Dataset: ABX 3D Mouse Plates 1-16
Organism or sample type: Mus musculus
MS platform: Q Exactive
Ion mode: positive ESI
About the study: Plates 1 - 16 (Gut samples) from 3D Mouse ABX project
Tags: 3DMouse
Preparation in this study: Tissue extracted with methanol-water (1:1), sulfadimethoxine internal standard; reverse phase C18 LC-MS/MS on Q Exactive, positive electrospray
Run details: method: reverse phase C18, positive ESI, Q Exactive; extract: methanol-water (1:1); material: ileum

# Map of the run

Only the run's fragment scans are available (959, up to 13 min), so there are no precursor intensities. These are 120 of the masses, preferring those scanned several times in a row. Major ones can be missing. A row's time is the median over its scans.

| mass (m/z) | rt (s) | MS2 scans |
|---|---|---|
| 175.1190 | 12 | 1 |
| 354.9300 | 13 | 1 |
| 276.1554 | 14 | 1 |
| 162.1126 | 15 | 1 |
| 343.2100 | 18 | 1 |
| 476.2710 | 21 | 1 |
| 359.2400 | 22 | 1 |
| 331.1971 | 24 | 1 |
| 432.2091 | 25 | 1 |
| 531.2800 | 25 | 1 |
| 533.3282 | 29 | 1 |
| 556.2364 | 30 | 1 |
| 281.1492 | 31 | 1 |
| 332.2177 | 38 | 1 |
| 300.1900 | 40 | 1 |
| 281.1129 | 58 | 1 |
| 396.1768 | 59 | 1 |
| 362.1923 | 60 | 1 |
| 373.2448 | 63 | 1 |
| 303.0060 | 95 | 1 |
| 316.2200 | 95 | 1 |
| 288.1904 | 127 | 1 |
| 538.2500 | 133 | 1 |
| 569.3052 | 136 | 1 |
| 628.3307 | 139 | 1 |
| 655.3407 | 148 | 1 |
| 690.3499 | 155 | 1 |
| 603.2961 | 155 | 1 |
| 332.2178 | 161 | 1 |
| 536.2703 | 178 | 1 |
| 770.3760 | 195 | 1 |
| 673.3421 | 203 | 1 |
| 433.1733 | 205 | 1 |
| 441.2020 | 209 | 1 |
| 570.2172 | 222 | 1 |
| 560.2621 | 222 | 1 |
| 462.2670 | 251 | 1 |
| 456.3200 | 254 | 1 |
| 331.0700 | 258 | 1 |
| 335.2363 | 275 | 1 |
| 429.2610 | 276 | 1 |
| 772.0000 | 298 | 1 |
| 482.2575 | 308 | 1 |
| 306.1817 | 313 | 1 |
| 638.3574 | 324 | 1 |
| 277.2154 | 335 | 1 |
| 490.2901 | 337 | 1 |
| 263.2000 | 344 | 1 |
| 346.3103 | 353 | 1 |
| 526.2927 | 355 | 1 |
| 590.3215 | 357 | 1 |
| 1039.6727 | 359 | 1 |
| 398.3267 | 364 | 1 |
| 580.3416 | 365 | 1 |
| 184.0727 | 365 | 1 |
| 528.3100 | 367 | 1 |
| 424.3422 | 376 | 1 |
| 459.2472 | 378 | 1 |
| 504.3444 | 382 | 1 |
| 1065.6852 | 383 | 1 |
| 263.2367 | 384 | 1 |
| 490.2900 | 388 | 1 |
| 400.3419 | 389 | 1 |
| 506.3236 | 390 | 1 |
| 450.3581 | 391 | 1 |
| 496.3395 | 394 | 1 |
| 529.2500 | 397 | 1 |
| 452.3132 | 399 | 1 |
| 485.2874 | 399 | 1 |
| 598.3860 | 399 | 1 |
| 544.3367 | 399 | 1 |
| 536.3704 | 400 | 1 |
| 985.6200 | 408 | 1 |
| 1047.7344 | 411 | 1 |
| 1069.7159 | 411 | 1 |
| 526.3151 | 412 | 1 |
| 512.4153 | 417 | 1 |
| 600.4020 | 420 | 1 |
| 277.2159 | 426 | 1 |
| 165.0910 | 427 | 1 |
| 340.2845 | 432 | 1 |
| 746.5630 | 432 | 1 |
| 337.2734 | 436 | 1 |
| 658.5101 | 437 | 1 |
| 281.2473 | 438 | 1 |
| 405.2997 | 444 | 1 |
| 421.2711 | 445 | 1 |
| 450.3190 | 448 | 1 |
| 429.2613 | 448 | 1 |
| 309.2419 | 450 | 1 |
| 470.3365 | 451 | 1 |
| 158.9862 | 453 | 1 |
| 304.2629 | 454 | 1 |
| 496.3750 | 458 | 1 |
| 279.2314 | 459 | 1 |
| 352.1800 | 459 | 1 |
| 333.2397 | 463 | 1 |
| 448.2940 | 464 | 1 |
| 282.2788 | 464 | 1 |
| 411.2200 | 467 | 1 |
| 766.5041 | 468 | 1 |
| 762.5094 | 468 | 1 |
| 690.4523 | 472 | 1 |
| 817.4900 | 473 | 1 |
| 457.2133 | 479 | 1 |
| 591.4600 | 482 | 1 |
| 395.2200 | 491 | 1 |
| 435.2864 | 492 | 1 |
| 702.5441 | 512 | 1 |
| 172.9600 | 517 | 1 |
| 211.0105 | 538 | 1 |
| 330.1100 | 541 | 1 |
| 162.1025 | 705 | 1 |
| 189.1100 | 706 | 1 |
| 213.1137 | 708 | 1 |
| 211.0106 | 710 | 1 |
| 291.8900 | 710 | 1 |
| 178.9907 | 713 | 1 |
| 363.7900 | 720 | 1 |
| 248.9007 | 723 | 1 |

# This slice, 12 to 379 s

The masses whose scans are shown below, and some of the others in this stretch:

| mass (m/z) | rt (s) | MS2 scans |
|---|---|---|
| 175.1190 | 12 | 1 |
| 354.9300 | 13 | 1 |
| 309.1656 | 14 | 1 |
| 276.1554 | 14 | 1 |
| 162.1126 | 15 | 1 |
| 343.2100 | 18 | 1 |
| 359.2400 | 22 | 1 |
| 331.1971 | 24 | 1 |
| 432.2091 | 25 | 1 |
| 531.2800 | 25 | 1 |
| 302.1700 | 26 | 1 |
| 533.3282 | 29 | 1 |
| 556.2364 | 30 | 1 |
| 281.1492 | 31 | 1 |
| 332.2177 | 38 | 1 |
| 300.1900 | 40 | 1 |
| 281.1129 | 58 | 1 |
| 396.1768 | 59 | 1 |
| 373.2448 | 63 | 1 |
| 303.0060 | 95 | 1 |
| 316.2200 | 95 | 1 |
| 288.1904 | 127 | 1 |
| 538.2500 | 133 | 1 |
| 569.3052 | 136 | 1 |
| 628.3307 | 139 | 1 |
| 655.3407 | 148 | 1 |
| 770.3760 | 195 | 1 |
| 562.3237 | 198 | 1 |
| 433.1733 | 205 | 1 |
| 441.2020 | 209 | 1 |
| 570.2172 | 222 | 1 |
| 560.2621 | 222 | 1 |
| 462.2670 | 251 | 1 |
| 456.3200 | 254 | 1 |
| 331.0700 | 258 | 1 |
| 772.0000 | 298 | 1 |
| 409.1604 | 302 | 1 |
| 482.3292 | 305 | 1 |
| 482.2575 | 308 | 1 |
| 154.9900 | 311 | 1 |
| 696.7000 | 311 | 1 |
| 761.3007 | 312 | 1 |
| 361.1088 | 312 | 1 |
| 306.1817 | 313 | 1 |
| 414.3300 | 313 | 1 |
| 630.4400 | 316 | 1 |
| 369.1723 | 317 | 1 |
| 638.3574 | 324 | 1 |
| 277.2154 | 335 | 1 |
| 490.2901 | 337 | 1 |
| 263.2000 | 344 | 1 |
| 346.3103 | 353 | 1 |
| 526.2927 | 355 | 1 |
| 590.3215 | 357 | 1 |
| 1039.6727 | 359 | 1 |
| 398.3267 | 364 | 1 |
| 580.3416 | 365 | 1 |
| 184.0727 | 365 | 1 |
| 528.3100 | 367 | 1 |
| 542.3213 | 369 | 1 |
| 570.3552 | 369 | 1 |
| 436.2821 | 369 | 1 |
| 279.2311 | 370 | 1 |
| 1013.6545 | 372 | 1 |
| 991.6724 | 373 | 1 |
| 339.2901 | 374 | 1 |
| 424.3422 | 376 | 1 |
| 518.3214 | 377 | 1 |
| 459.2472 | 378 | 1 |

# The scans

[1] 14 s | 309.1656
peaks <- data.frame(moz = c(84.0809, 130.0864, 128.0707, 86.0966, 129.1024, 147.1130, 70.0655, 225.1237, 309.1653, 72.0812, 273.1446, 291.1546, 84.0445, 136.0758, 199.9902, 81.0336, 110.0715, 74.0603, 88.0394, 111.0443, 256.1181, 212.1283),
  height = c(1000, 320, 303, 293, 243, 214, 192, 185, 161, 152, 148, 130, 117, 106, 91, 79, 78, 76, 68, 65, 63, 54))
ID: C12H25N2O7+; most likely C12H24N2O7 as [M+H]+. No structure assigned. Confidence 0.95. Class: Carboxylic acids and derivatives.
Peak formulas, by exact mass: 309.1653 C12H25N2O7+ precursor | 291.1546 C12H23N2O6+ (loss of H2O) | 273.1446 C12H21N2O5+ (loss of 2 H2O) | 256.1181 C12H18NO5+ (loss of 2 H2O + NH3) | 225.1237 C11H17N2O3+ | 212.1283 C11H18NO3+ | 147.1130 C6H15N2O2+ | 136.0758 C8H10NO+ | 130.0864 C6H12NO2+ | 129.1024 C6H13N2O+ | 128.0707 C6H10NO2+ | 111.0443 C6H7O2+ | 88.0394 C3H6NO2+ | 86.0966 C5H12N+ | 84.0809 C5H10N+ | 84.0445 C4H6NO+ | 81.0336 C5H5O+ | 74.0603 C3H8NO+ | 72.0812 C4H10N+ | 70.0655 C4H8N+
Structure candidates for C12H24N2O7 [M+H]+, most likely first: fructosyl-lysine, NC(CCCCNCC(=O)C(O)C(O)C(O)CO)C(=O)O 0.23 | NCCCCC(NCC(=O)C(O)C(O)C(O)CO)C(=O)O 0.11 | NCCCCC(NCC1(O)OC(CO)C(O)C1O)C(=O)O 0.04 | NCCCCC(NCC1(O)OCC(O)C(O)C1O)C(=O)O 0.04 | none of these 0.58

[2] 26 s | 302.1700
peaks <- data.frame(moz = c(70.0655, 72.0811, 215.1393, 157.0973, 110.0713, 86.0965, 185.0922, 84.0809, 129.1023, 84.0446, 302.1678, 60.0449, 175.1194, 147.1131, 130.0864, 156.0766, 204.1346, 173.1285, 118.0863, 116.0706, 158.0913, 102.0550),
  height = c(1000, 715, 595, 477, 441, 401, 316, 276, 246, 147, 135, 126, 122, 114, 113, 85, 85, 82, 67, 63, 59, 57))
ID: C13H24N3O5+; most likely C13H23N3O5 as [M+H]+. No structure assigned. Confidence 0.97.
Peak formulas, by exact mass: 302.1678 C13H24N3O5+ precursor | 215.1393 C10H19N2O3+ (loss of C3H5NO2) | 204.1346 C8H18N3O3+ (loss of C5H6O2) | 185.0922 C8H13N2O3+ | 173.1285 C8H17N2O2+ | 157.0973 C7H13N2O2+ | 156.0766 C6H10N3O2+ | 147.1131 C6H15N2O2+ | 130.0864 C6H12NO2+ | 129.1023 C6H13N2O+ | 118.0863 C5H12NO2+ | 116.0706 C5H10NO2+ | 110.0713 C5H8N3+ | 102.0550 C4H8NO2+ | 86.0965 C5H12N+ | 84.0809 C5H10N+ | 84.0446 C4H6NO+ | 72.0811 C4H10N+ | 70.0655 C4H8N+ | 60.0449 C2H6NO+
Structure candidates for C13H23N3O5 [M+H]+, most likely first: Ser-Pro-Val, CC(C)C(NC(=O)C1CCCN1C(=O)C(N)CO)C(=O)O 0.15 | Ser-Val-Pro, CC(C)C(NC(=O)C(N)CO)C(=O)N1CCCC1C(=O)O 0.10 | Pro-Ser-Val, CC(C)C(NC(=O)C(CO)NC(=O)C1CCCN1)C(=O)O 0.07 | none of these 0.68

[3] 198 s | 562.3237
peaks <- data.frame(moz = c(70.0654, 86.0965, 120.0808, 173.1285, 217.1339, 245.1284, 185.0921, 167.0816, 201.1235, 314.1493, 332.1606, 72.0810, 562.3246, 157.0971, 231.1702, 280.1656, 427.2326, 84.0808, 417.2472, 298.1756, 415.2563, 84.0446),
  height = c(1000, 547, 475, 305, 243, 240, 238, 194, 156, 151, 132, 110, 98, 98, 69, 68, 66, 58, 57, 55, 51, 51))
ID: C28H44N5O7+; most likely C28H43N5O7 as [M+H]+. No structure assigned. Confidence 0.99.
Peak formulas, by exact mass: 562.3246 C28H44N5O7+ precursor | 427.2326 C23H31N4O4+ | 415.2563 C19H35N4O6+ | 332.1606 C17H22N3O4+ | 314.1493 C17H20N3O3+ | 298.1756 C14H24N3O4+ | 280.1656 C14H22N3O3+ | 245.1284 C14H17N2O2+ | 231.1702 C11H23N2O3+ | 217.1339 C13H17N2O+ | 201.1235 C9H17N2O3+ | 185.0921 C8H13N2O3+ | 173.1285 C8H17N2O2+ | 167.0816 C8H11N2O2+ | 157.0971 C7H13N2O2+ | 120.0808 C8H10N+ | 86.0965 C5H12N+ | 84.0808 C5H10N+ | 84.0446 C4H6NO+ | 72.0810 C4H10N+ | 70.0654 C4H8N+
Structure candidates for C28H43N5O7 [M+H]+, most likely first: CCC(C)C(NC(=O)C(CO)NC(=O)C1CCCN1C(=O)C(N)Cc1ccccc1)C(=O)NC(C(=O)O)C(C)C (in silico) 0.19 | none of these 0.81

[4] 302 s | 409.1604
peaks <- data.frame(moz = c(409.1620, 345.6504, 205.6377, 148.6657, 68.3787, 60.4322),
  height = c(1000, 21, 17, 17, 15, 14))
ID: Ion formula probably C22H26NaO6+. A better scan would help confirm this.

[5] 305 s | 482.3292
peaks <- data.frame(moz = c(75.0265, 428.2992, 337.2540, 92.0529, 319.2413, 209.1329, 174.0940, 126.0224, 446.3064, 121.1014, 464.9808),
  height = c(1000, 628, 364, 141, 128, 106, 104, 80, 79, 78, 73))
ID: Tentatively CSCCNC(=O)CCC(C)C1CCC2C3C(O)CC4CC(O)CCC4(C)C3CC(O)C12C (C27H47NO4S, [M+H]+). Confidence 0.52.
Peak formulas, by exact mass: 428.2992 C27H42NOS+ (loss of 3 H2O) | 337.2540 C24H33O+ | 319.2413 C24H31+ | 209.1329 C16H17+ | 174.0940 C8H16NOS+ | 126.0224 C2H8NO3S+ | 121.1014 C9H13+ | 92.0529 C3H10NS+ | 75.0265 C3H7S+
Structure candidates for C27H47NO4S [M+H]+, most likely first: CSCCNC(=O)CCC(C)C1CCC2C3C(O)CC4CC(O)CCC4(C)C3CC(O)C12C 0.52 | CSCCNC(=O)CCC(C)C1CCC2C3C(O)C(O)C4CC(O)CCC4(C)C3CCC12C 0.23 | none of these 0.25

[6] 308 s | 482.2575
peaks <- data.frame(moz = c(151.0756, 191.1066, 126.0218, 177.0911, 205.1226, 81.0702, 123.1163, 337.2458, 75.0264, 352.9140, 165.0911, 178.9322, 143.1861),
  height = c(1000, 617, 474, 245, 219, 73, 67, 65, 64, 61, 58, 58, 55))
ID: C25H40NO6S+; most likely C25H39NO6S as [M+H]+. No structure assigned. A better scan would help confirm this. Confidence 0.81.
Peak formulas, by exact mass: 205.1226 C13H17O2+ | 191.1066 C12H15O2+ | 177.0911 C11H13O2+ | 165.0911 C10H13O2+ | 151.0756 C9H11O2+ | 126.0218 C2H8NO3S+ | 123.1163 C9H15+ | 81.0702 C6H9+ | 75.0264 C3H7S+
Structure candidates for C25H39NO6S [M+H]+, most likely first: CC(=CCCC1(C)CCc2cc(O)c(C)c(C)c2O1)CCCC(C)C(=O)NCCS(=O)(=O)O (in silico) 0.13 | none of these 0.87

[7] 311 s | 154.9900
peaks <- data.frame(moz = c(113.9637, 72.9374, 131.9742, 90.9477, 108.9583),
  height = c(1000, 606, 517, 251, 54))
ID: Reads as inorganic or metal-containing ion. Confidence 0.80.

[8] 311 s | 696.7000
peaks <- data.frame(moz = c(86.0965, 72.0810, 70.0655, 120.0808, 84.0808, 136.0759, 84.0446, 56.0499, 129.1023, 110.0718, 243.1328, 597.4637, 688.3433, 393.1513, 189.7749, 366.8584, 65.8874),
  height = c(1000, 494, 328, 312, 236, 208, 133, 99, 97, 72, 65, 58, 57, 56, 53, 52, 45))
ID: By mass alone: 136.0759 C8H10NO+, 120.0808 C8H10N+, 86.0965 C5H12N+, 84.0808 C5H10N+, 84.0446 C4H6NO+, 72.0810 C4H10N+, 70.0655 C4H8N+, 56.0499 C3H6N+. Often a marker: 136.0759 (tyrosine immonium), 120.0808 (phenylalanine immonium), 86.0965 (leucine or isoleucine immonium); isomers are possible. Ranked ion formulas (unconfirmed): C48H90NO+ 0.57.

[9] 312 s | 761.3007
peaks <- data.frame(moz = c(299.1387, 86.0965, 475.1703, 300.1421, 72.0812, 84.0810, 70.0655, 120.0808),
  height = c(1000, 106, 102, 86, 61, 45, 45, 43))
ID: Ion formula probably C39H45N4O12+. Confidence 0.62.
Peak formulas, by exact mass: 475.1703 C23H27N2O9+ | 299.1387 C17H19N2O3+ | 120.0808 C8H10N+ | 86.0965 C5H12N+ | 84.0810 C5H10N+ | 72.0812 C4H10N+ | 70.0655 C4H8N+

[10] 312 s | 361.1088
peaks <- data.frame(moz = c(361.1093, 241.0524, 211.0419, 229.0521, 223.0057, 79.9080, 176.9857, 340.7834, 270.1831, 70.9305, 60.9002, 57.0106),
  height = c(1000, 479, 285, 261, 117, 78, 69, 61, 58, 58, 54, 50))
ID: Ranked ion formulas (unconfirmed): C22H18ClN2O+ 0.19.

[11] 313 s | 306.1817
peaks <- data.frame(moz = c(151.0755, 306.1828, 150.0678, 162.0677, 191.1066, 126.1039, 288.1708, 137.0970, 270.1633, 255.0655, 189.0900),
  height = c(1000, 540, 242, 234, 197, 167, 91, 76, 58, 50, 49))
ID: Ranked ion formulas (unconfirmed): C16H24N3O3+ 0.24.

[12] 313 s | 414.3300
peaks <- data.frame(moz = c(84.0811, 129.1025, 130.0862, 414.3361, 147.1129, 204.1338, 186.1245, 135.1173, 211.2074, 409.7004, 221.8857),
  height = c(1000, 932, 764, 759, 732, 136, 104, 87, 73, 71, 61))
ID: By mass alone: 147.1129 C6H15N2O2+, 135.1173 C10H15+, 130.0862 C6H12NO2+, 129.1025 C6H13N2O+, 84.0811 C5H10N+. Often a marker: 84.0811 (lysine or pipecolate immonium); isomers are possible.

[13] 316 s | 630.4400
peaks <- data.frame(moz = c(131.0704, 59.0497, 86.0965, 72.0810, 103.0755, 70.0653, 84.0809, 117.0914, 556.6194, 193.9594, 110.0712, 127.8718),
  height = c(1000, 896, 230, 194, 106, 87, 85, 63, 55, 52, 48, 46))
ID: Ion formula probably C30H64NO12+. Confidence 0.57.
Peak formulas, by exact mass: 131.0704 C6H11O3+ | 117.0914 C6H13O2+ | 103.0755 C5H11O2+ | 59.0497 C3H7O+

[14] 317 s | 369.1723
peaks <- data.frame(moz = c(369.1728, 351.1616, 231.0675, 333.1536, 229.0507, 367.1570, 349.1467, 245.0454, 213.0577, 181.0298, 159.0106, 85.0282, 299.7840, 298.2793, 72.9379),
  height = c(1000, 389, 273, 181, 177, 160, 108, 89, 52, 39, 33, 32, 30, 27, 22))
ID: Likely iron adduct ion: FeC18H33O4+. Confidence 0.64.

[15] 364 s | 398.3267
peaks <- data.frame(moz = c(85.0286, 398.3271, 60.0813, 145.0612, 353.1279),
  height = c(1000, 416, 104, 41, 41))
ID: [M+H]+ of CAR 16:1, C23H43NO4 (rule-based lipid annotation). The chain is known only by its carbons and double bonds.
Peak formulas, by exact mass: 398.3271 C23H44NO4+ precursor | 85.0286 C4H5O2+ | 60.0813 C3H10N+

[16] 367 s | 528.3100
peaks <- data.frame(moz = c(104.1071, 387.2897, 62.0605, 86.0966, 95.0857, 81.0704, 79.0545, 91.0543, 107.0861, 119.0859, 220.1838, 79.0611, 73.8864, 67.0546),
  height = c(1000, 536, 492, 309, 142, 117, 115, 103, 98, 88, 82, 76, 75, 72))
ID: Level 3: LPE 22:5 | C27H46NO7P | [M+H]+. The chain is known only by its carbons and double bonds.
Peak formulas, by exact mass: 387.2897 C25H39O3+ | 119.0859 C9H11+ | 107.0861 C8H11+ | 95.0857 C7H11+ | 91.0543 C7H7+ | 81.0704 C6H9+ | 79.0545 C6H7+ | 67.0546 C5H7+ | 62.0605 C2H8NO+

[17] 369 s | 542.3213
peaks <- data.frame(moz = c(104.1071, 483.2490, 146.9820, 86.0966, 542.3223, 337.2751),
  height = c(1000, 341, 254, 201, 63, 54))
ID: C26H50NNaO7P+; most likely C26H50NO7P as [M+Na]+. No structure assigned. Confidence 0.99.
Peak formulas, by exact mass: 542.3223 C26H50NNaO7P+ precursor | 483.2490 C23H41NaO7P+ (loss of C3H9N) | 337.2751 C21H37O3+ | 146.9820 C2H5NaO4P+ | 104.1071 C5H14NO+ | 86.0966 C5H12N+

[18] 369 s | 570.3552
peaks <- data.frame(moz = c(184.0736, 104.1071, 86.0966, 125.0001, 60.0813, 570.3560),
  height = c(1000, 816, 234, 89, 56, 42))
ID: C30H53NO7P+; most likely C30H52NO7P as [M+H]+. No structure assigned. Confidence 0.99. Class: Glycerophospholipids.
Peak formulas, by exact mass: 570.3560 C30H53NO7P+ precursor | 184.0736 C5H15NO4P+ | 125.0001 C2H6O4P+ | 104.1071 C5H14NO+ | 86.0966 C5H12N+ | 60.0813 C3H10N+

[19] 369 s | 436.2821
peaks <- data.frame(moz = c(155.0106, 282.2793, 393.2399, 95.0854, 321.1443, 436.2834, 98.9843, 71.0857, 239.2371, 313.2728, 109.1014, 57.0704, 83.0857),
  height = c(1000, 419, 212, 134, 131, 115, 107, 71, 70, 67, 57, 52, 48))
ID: Appears at about the same time as scan 15, and together they fit one molecule, C23H43NO4, as [M+H]+ there and [M+K]+ here. [M+K]+ of CAR 16:1, C23H43NO4. Another ion of the same compound would help confirm this. Confidence 0.91.
Peak formulas, by exact mass: 436.2834 C23H43KNO4+ precursor | 393.2399 C21H38KO4+ (loss of C2H5N) | 313.2728 C19H37O3+ | 282.2793 C18H36NO+ | 239.2371 C16H31O+ | 155.0106 C5H8KO3+ | 109.1014 C8H13+ | 98.9843 C2H4KO2+ | 95.0854 C7H11+ | 83.0857 C6H11+ | 71.0857 C5H11+ | 57.0704 C4H9+

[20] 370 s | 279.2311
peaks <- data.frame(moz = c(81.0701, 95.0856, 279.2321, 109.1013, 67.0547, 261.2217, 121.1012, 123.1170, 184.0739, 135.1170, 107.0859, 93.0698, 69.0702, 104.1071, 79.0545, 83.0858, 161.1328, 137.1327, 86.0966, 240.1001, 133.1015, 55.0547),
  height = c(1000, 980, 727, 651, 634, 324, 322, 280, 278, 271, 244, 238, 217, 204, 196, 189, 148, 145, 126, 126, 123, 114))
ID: Lipid FA 18:3 (C18H30O2, [M+H]+), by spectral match. The chain is known only by its carbons and double bonds.
Peak formulas, by exact mass: 279.2321 C18H31O2+ precursor | 261.2217 C18H29O+ (loss of H2O) | 161.1328 C12H17+ | 137.1327 C10H17+ | 135.1170 C10H15+ | 133.1015 C10H13+ | 123.1170 C9H15+ | 121.1012 C9H13+ | 109.1013 C8H13+ | 107.0859 C8H11+ | 95.0856 C7H11+ | 93.0698 C7H9+ | 83.0858 C6H11+ | 81.0701 C6H9+ | 79.0545 C6H7+ | 69.0702 C5H9+ | 67.0547 C5H7+ | 55.0547 C4H7+

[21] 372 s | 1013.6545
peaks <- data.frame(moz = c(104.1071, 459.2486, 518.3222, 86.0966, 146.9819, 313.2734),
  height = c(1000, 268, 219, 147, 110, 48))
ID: Composition C48H100N2NaO14P2+; not identified further. Confidence 0.99. Class: Glycerophospholipids.
Peak formulas, by exact mass: 518.3222 C24H50NNaO7P+ | 146.9819 C2H5NaO4P+ | 104.1071 C5H14NO+ | 86.0966 C5H12N+

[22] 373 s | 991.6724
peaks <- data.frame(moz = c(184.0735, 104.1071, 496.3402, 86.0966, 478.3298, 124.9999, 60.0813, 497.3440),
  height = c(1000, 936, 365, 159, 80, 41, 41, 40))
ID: Composition C48H101N2O14P2+; not identified further. Confidence 0.98. Class: Glycerophospholipids.
Peak formulas, by exact mass: 496.3402 C24H51NO7P+ | 478.3298 C24H49NO6P+ | 184.0735 C5H15NO4P+ | 124.9999 C2H6O4P+ | 104.1071 C5H14NO+ | 86.0966 C5H12N+ | 60.0813 C3H10N+

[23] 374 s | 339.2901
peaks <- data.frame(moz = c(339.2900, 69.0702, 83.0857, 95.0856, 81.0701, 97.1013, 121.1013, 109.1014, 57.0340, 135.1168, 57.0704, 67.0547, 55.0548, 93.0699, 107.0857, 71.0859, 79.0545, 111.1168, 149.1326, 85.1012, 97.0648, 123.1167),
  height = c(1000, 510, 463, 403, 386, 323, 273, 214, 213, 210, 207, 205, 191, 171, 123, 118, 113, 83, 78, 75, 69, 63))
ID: C21H39O3+; most likely C21H40O4 as [M+H-H2O]+. No structure assigned. Confidence 0.98. Class: Glycerolipids.
Peak formulas, by exact mass: 339.2900 C21H39O3+ precursor | 149.1326 C11H17+ | 135.1168 C10H15+ | 123.1167 C9H15+ | 121.1013 C9H13+ | 111.1168 C8H15+ | 109.1014 C8H13+ | 107.0857 C8H11+ | 97.1013 C7H13+ | 97.0648 C6H9O+ | 95.0856 C7H11+ | 93.0699 C7H9+ | 85.1012 C6H13+ | 83.0857 C6H11+ | 81.0701 C6H9+ | 79.0545 C6H7+ | 71.0859 C5H11+ | 69.0702 C5H9+ | 67.0547 C5H7+ | 57.0704 C4H9+ | 57.0340 C3H5O+ | 55.0548 C4H7+

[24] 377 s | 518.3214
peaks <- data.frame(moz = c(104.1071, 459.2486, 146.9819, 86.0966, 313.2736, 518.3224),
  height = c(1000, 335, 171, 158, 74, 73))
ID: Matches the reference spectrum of LPC 16:0: C24H50NO7P, ion [M+Na]+.
Peak formulas, by exact mass: 518.3224 C24H50NNaO7P+ precursor | 459.2486 C21H41NaO7P+ (loss of C3H9N) | 313.2736 C19H37O3+ | 146.9819 C2H5NaO4P+ | 104.1071 C5H14NO+ | 86.0966 C5H12N+

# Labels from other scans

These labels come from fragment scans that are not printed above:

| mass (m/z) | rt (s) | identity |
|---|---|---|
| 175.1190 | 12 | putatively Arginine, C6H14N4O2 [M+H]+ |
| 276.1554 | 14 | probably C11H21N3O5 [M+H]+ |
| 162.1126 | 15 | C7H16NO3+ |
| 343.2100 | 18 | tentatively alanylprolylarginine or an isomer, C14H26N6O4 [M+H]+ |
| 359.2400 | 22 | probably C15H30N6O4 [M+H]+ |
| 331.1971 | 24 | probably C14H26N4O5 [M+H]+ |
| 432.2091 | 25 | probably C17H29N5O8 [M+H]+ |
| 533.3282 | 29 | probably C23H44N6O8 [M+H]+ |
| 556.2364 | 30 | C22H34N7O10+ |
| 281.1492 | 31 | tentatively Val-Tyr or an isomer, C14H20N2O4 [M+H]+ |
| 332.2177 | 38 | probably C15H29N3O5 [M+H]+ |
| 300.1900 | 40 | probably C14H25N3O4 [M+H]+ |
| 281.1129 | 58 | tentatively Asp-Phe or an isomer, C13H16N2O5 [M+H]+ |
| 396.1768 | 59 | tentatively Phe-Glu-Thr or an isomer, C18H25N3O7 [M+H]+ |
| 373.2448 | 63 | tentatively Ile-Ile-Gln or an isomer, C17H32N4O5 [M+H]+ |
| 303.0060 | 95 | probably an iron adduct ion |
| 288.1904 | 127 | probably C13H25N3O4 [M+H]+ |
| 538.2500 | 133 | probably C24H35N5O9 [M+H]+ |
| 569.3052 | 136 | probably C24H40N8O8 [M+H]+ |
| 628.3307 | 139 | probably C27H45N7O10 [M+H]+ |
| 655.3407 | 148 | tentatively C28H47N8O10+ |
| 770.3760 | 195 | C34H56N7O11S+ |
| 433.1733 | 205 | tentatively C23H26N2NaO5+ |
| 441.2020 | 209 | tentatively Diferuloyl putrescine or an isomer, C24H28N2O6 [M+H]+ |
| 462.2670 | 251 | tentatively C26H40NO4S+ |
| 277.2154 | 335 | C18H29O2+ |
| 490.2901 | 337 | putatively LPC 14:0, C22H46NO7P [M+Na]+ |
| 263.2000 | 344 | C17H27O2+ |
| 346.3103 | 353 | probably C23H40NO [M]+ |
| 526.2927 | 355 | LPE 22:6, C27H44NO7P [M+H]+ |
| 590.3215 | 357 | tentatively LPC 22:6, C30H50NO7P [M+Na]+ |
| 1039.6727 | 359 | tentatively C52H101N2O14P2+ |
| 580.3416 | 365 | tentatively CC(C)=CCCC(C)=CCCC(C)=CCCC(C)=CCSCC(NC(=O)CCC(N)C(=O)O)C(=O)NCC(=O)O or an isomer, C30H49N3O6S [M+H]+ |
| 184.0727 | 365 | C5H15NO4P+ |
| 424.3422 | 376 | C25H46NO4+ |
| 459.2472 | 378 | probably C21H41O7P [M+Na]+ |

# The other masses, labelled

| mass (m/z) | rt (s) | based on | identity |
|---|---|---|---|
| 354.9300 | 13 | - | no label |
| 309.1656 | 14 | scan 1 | probably C12H24N2O7 [M+H]+ |
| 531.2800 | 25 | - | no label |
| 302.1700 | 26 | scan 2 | probably C13H23N3O5 [M+H]+ |
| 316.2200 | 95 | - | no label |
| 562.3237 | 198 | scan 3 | probably C28H43N5O7 [M+H]+ |
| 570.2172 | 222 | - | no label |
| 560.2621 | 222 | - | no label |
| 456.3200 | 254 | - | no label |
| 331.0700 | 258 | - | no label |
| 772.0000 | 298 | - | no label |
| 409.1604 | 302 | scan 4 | tentatively C22H26NaO6+ |
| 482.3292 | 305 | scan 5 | tentatively CSCCNC(=O)CCC(C)C1CCC2C3C(O)CC4CC(O)CCC4(C)C3CC(O)C12C, C27H47NO4S [M+H]+ |
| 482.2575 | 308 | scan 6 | probably C25H39NO6S [M+H]+ |
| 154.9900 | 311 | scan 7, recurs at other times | probably an inorganic or metal-containing ion (perhaps background, or a peak's tail) |
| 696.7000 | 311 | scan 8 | no label |
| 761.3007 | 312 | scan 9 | tentatively C39H45N4O12+ |
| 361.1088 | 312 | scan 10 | no label |
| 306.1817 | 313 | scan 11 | no label |
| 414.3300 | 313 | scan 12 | no label |
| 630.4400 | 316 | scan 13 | tentatively C30H64NO12+ |
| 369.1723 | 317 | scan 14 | probably an iron adduct ion |
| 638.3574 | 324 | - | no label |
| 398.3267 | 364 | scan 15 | CAR 16:1, C23H43NO4 [M+H]+ |
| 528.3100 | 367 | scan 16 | LPE 22:5, C27H46NO7P [M+H]+ |
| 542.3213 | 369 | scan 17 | probably C26H50NO7P [M+Na]+ |
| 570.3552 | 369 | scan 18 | probably C30H52NO7P [M+H]+ |
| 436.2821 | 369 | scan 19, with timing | probably [M+K]+ of the molecule that gives 398.3267 (CAR 16:1) |
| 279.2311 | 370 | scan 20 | putatively FA 18:3, C18H30O2 [M+H]+ |
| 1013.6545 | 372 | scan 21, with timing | probably [2M+Na]+ of the molecule that gives 518.3214 (putatively LPC 16:0) |
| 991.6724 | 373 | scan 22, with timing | probably [2M+H]+ of the molecule that gives 518.3214 (putatively LPC 16:0) |
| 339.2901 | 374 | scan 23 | probably C21H40O4 [M+H-H2O]+ |
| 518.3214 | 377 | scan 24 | putatively LPC 16:0, C24H50NO7P [M+Na]+ |

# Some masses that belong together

- At 364 s, 2 masses probably come from one molecule, CAR 16:1 (C23H43NO4): 398.3267 [M+H]+ and 436.2821 [M+K]+.
- At 377 s, 3 masses probably come from one molecule, putatively LPC 16:0 (C24H50NO7P): 518.3214 [M+Na]+, 991.6724 [2M+H]+ and 1013.6545 [2M+Na]+.